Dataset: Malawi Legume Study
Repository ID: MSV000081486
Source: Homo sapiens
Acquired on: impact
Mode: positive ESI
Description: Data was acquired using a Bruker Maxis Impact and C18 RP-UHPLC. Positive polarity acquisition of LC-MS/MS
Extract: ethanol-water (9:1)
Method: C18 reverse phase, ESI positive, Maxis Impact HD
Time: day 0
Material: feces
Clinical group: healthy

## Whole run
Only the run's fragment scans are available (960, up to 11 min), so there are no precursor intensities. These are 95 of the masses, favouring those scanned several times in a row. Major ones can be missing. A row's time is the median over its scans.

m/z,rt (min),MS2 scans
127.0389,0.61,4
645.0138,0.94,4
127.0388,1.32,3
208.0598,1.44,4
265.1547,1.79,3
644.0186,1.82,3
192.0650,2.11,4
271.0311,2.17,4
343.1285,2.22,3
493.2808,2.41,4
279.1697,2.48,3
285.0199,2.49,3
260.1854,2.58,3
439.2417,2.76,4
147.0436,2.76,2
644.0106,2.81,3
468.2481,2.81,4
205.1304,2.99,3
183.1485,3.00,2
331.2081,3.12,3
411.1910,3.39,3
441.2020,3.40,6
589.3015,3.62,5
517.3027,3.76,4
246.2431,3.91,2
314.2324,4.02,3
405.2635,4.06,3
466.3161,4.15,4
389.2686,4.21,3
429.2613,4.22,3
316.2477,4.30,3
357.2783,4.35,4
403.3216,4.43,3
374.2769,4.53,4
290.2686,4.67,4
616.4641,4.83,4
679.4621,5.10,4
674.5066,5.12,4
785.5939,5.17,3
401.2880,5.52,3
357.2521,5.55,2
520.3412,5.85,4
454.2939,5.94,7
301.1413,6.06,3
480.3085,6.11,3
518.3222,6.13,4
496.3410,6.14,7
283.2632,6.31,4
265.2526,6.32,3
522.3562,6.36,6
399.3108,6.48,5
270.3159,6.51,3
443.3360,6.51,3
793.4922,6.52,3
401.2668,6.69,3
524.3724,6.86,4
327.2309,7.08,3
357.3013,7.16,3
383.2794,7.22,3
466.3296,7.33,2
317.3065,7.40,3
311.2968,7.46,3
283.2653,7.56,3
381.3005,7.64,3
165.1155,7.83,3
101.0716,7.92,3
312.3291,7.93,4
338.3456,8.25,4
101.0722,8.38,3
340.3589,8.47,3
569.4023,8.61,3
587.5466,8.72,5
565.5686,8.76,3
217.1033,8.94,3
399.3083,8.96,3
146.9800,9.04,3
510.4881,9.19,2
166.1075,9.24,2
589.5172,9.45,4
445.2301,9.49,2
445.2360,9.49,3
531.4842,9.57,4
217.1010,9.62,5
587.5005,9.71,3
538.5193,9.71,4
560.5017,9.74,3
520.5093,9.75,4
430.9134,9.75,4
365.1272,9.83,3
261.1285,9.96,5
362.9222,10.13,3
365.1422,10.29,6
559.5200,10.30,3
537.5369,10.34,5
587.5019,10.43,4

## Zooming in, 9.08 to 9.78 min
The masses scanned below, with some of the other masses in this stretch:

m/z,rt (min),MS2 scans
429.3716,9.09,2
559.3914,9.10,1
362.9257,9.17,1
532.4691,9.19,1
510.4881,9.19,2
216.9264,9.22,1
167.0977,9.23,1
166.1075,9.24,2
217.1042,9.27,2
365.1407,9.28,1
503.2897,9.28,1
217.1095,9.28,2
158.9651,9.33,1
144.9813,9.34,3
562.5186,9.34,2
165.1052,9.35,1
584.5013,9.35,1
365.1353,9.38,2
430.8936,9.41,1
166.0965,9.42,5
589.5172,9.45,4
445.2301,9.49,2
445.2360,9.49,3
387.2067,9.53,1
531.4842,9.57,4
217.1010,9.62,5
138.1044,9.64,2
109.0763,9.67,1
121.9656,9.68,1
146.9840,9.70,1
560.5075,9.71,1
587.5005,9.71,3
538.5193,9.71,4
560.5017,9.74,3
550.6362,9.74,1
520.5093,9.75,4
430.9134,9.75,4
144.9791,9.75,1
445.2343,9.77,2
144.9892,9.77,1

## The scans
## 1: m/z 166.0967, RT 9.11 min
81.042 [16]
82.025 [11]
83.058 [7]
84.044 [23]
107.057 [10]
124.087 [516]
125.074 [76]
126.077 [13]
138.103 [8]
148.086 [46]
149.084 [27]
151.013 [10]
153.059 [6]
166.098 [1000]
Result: Ion C8H12N3O+, likely [M+H]+ of C8H11N3O; structure open. Confidence 0.89.
Candidates for C8H11N3O [M+H]+, with the chance of each:
- CC(=O)Nc1ccc(C)c(N)n1 (in silico) (0.08)
- CC(=O)Nc1cc(C)cc(N)n1 (in silico) (0.04)
- CC(=O)Nc1nc(N)ccc1C (in silico) (0.03)
- something else (0.85)
Fragment ions:
- 166.098: C8H12N3O+ precursor
- 148.086: C8H10N3+ loss of H2O
- 124.087: C6H10N3+ loss of C2H2O
- 84.044: C4H6NO+ loss of C4H6N2

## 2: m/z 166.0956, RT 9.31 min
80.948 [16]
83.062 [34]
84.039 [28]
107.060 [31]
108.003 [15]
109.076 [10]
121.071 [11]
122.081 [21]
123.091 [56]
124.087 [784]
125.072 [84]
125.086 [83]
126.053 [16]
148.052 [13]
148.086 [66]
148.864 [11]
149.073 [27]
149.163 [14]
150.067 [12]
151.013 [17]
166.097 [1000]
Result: Ranked ion formulas (unconfirmed): C6H13N3NaO+ 0.29. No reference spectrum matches.

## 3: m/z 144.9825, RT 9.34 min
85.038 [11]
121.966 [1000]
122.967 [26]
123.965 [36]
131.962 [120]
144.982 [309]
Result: Reads as inorganic or metal-containing ion. Confidence 0.80.

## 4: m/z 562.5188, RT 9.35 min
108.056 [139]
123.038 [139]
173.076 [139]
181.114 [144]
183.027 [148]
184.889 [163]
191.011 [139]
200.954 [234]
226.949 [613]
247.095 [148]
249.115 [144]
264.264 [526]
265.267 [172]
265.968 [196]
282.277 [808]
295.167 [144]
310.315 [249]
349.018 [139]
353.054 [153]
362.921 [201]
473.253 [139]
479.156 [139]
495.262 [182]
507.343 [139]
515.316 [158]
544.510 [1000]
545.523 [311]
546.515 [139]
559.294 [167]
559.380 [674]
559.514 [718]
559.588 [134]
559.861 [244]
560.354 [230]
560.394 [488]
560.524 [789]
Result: Tentative composition C36H68NO3+. Much of the strong signal is not assigned to this ion.

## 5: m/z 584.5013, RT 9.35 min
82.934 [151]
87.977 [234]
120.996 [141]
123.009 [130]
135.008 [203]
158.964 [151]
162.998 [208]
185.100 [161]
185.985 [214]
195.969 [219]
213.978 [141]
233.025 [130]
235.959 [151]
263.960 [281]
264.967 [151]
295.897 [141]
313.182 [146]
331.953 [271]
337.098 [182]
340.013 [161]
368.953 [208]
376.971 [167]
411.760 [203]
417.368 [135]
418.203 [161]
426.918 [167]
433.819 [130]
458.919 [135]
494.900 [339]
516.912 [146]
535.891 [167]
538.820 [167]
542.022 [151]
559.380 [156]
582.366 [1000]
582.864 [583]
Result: Ion formula C36H67NNaO3+; adduct and structure open. Another ion of the same compound would help confirm this. Much of the strong signal is not assigned to this ion.

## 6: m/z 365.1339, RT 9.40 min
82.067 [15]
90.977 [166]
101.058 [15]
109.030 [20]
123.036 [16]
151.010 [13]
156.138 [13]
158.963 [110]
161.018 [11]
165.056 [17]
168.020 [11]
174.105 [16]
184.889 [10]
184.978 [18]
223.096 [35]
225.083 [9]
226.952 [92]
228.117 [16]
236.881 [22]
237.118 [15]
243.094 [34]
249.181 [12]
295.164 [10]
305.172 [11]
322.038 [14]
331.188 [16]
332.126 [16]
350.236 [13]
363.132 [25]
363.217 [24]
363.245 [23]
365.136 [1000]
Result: Tentative composition C20H22NaO5+. A better scan would help confirm this.

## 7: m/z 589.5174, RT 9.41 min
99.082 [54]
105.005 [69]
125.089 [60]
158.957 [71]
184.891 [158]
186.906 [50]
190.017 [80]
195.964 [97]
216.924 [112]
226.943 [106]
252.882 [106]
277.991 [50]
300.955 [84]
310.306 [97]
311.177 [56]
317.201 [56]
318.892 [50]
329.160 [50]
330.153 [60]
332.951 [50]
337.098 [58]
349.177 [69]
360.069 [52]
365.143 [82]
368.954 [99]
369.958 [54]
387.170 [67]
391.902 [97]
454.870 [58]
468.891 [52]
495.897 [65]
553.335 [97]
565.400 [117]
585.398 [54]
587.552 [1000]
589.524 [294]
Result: Ion formula C36H70NaO4+; adduct and structure open. Another ion of the same compound would help confirm this. Much of the strong signal is not assigned to this ion.

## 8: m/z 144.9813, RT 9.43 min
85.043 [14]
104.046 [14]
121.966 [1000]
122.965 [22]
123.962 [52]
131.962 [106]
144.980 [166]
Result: Reads as inorganic or metal-containing ion. Confidence 0.80.

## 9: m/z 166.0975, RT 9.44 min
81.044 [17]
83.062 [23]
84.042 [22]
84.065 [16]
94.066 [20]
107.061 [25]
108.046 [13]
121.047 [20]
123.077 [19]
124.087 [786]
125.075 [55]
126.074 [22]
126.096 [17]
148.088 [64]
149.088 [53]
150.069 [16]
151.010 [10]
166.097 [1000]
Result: Ion C8H12N3O+, likely [M+H]+ of C8H11N3O; structure open. A better scan would help confirm this. Confidence 0.81.
Fragment ions:
- 166.097: C8H12N3O+ precursor
- 148.088: C8H10N3+ loss of H2O
- 124.087: C6H10N3+ loss of C2H2O

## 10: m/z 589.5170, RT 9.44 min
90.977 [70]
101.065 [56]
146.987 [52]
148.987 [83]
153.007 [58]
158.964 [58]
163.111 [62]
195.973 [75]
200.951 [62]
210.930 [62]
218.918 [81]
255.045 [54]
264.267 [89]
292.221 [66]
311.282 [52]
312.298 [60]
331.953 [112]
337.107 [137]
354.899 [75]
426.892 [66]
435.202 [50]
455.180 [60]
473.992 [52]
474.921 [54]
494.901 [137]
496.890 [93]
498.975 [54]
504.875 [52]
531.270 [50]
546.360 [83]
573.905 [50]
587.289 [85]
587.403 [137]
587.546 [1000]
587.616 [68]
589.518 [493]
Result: Tentative composition C36H70NaO4+. A better scan would help confirm this. Much of the strong signal is not assigned to this ion.

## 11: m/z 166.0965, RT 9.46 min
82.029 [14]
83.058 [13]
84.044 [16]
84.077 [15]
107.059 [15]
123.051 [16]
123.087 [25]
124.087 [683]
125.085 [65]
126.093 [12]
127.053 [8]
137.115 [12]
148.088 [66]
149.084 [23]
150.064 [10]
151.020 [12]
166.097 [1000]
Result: Tentative composition C8H12N3O+. A better scan would help confirm this. Confidence 0.64.
Candidates for C8H11N3O [M+H]+, with the chance of each:
- N-(2,5-dimethylpyrimidin-4-yl)acetamide, CC(=O)Nc1nc(C)ncc1C (in silico) (0.04)
- N-(2,6-dimethylpyrimidin-4-yl)acetamide, CC(=O)Nc1cc(C)nc(C)n1 (in silico) (0.03)
- N-(4,6-dimethylpyrimidin-2-yl)acetamide, CC(=O)Nc1nc(C)cc(C)n1 (0.03)
- something else (0.90)
Fragment ions:
- 166.097: C8H12N3O+ precursor
- 148.088: C8H10N3+ loss of H2O
- 124.087: C6H10N3+ loss of C2H2O

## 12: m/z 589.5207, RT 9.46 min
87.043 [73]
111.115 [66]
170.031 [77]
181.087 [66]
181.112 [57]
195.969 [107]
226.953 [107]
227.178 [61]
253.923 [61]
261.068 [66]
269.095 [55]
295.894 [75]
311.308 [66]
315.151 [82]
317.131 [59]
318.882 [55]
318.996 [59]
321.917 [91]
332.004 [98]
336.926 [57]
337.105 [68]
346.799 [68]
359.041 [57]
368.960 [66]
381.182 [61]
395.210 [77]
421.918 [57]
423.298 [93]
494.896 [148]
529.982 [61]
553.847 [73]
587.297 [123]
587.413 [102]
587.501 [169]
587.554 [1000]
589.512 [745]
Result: Tentative composition C36H70NaO4+. A better scan would help confirm this.

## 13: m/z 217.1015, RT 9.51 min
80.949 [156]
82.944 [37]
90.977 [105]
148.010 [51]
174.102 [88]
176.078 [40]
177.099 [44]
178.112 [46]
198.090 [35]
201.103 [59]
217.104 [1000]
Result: Reads as inorganic or metal-containing ion. A better scan would help confirm this. Confidence 0.68.

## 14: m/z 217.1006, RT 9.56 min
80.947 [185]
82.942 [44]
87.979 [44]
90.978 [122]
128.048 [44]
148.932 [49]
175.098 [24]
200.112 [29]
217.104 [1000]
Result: Reads as inorganic or metal-containing ion. A better scan would help confirm this. Confidence 0.62.

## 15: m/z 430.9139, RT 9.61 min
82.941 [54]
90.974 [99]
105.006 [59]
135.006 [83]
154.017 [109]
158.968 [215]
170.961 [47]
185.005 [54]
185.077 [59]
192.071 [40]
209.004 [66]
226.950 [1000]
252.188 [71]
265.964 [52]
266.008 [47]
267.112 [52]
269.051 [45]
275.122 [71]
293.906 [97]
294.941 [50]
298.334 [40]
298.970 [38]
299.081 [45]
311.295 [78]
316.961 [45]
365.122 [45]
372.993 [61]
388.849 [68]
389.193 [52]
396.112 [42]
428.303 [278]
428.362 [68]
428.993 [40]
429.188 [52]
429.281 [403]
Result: Reads as salt cluster ion. A better scan would help confirm this. Confidence 0.65.

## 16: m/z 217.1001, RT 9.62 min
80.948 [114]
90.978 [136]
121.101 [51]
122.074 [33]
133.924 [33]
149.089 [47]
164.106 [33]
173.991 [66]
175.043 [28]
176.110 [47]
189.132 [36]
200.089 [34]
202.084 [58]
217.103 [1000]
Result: Reads as inorganic or metal-containing ion. A better scan would help confirm this. Confidence 0.74.

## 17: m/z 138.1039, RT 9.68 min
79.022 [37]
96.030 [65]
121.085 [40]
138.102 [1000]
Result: Tentative composition C7H12N3+. A better scan would help confirm this.

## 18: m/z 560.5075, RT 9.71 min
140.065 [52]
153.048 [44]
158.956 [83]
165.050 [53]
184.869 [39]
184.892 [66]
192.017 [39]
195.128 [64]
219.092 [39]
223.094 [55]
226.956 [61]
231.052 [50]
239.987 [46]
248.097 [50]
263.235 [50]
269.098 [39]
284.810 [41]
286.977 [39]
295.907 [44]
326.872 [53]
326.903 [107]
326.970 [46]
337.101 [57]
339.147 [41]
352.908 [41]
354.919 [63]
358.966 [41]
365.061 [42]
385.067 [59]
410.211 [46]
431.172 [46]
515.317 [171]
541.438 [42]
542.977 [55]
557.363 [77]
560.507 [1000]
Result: Tentative composition C36H66NO3+. A better scan would help confirm this.

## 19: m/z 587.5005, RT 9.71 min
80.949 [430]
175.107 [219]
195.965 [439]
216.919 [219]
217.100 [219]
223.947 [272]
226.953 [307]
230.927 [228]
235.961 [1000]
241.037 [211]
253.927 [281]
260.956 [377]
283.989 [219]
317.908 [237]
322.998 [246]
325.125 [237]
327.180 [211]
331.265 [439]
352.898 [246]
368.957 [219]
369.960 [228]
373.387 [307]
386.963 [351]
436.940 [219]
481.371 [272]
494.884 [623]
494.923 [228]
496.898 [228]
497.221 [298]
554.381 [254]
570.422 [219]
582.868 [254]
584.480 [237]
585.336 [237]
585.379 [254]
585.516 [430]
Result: Tentative composition C38H67O4+. A better scan would help confirm this.

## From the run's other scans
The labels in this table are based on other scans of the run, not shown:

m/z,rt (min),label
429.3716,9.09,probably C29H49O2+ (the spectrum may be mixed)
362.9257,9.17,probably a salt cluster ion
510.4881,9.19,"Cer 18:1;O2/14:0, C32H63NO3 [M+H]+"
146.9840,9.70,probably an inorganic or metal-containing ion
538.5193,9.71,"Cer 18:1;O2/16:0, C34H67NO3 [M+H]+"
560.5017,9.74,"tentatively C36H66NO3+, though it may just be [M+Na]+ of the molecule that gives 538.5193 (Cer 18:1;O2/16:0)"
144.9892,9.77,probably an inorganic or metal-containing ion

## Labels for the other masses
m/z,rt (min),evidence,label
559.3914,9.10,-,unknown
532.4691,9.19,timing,probably [M+Na]+ of the molecule that gives 510.4881 (Cer 18:1;O2/14:0)
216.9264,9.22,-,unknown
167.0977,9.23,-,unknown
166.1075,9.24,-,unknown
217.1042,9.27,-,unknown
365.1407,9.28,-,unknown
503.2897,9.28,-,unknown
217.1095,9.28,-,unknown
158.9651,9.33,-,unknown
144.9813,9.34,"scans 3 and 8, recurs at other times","probably an inorganic or metal-containing ion (perhaps background, or a peak's tail)"
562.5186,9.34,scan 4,tentatively C36H68NO3+ (the spectrum may be mixed)
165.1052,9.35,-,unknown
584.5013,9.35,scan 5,probably C36H67NNaO3+ (the spectrum may be mixed)
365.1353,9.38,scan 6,tentatively C20H22NaO5+
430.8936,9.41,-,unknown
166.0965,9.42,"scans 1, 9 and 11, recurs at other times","probably C8H11N3O [M+H]+ (perhaps background, or a peak's tail)"
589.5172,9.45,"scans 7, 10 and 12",probably C36H70NaO4+ (the spectrum may be mixed)
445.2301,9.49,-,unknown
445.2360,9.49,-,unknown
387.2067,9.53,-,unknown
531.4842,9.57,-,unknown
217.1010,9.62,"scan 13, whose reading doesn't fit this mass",unknown
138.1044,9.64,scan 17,tentatively C7H12N3+
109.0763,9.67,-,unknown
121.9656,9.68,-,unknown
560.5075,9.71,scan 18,tentatively C36H66NO3+
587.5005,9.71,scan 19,tentatively C38H67O4+
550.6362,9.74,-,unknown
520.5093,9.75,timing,probably [M+H-H2O]+ of the molecule that gives 538.5193 (Cer 18:1;O2/16:0)
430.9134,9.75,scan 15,probably a salt cluster ion
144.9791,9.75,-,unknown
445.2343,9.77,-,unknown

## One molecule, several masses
- At 9.19 min, 2 masses probably come from one molecule, Cer 18:1;O2/14:0 (C32H63NO3): 510.4881 [M+H]+ and 532.4691 [M+Na]+.
- At 9.71 min, 2 masses probably come from one molecule, Cer 18:1;O2/16:0 (C34H67NO3): 538.5193 [M+H]+ and 520.5093 [M+H-H2O]+.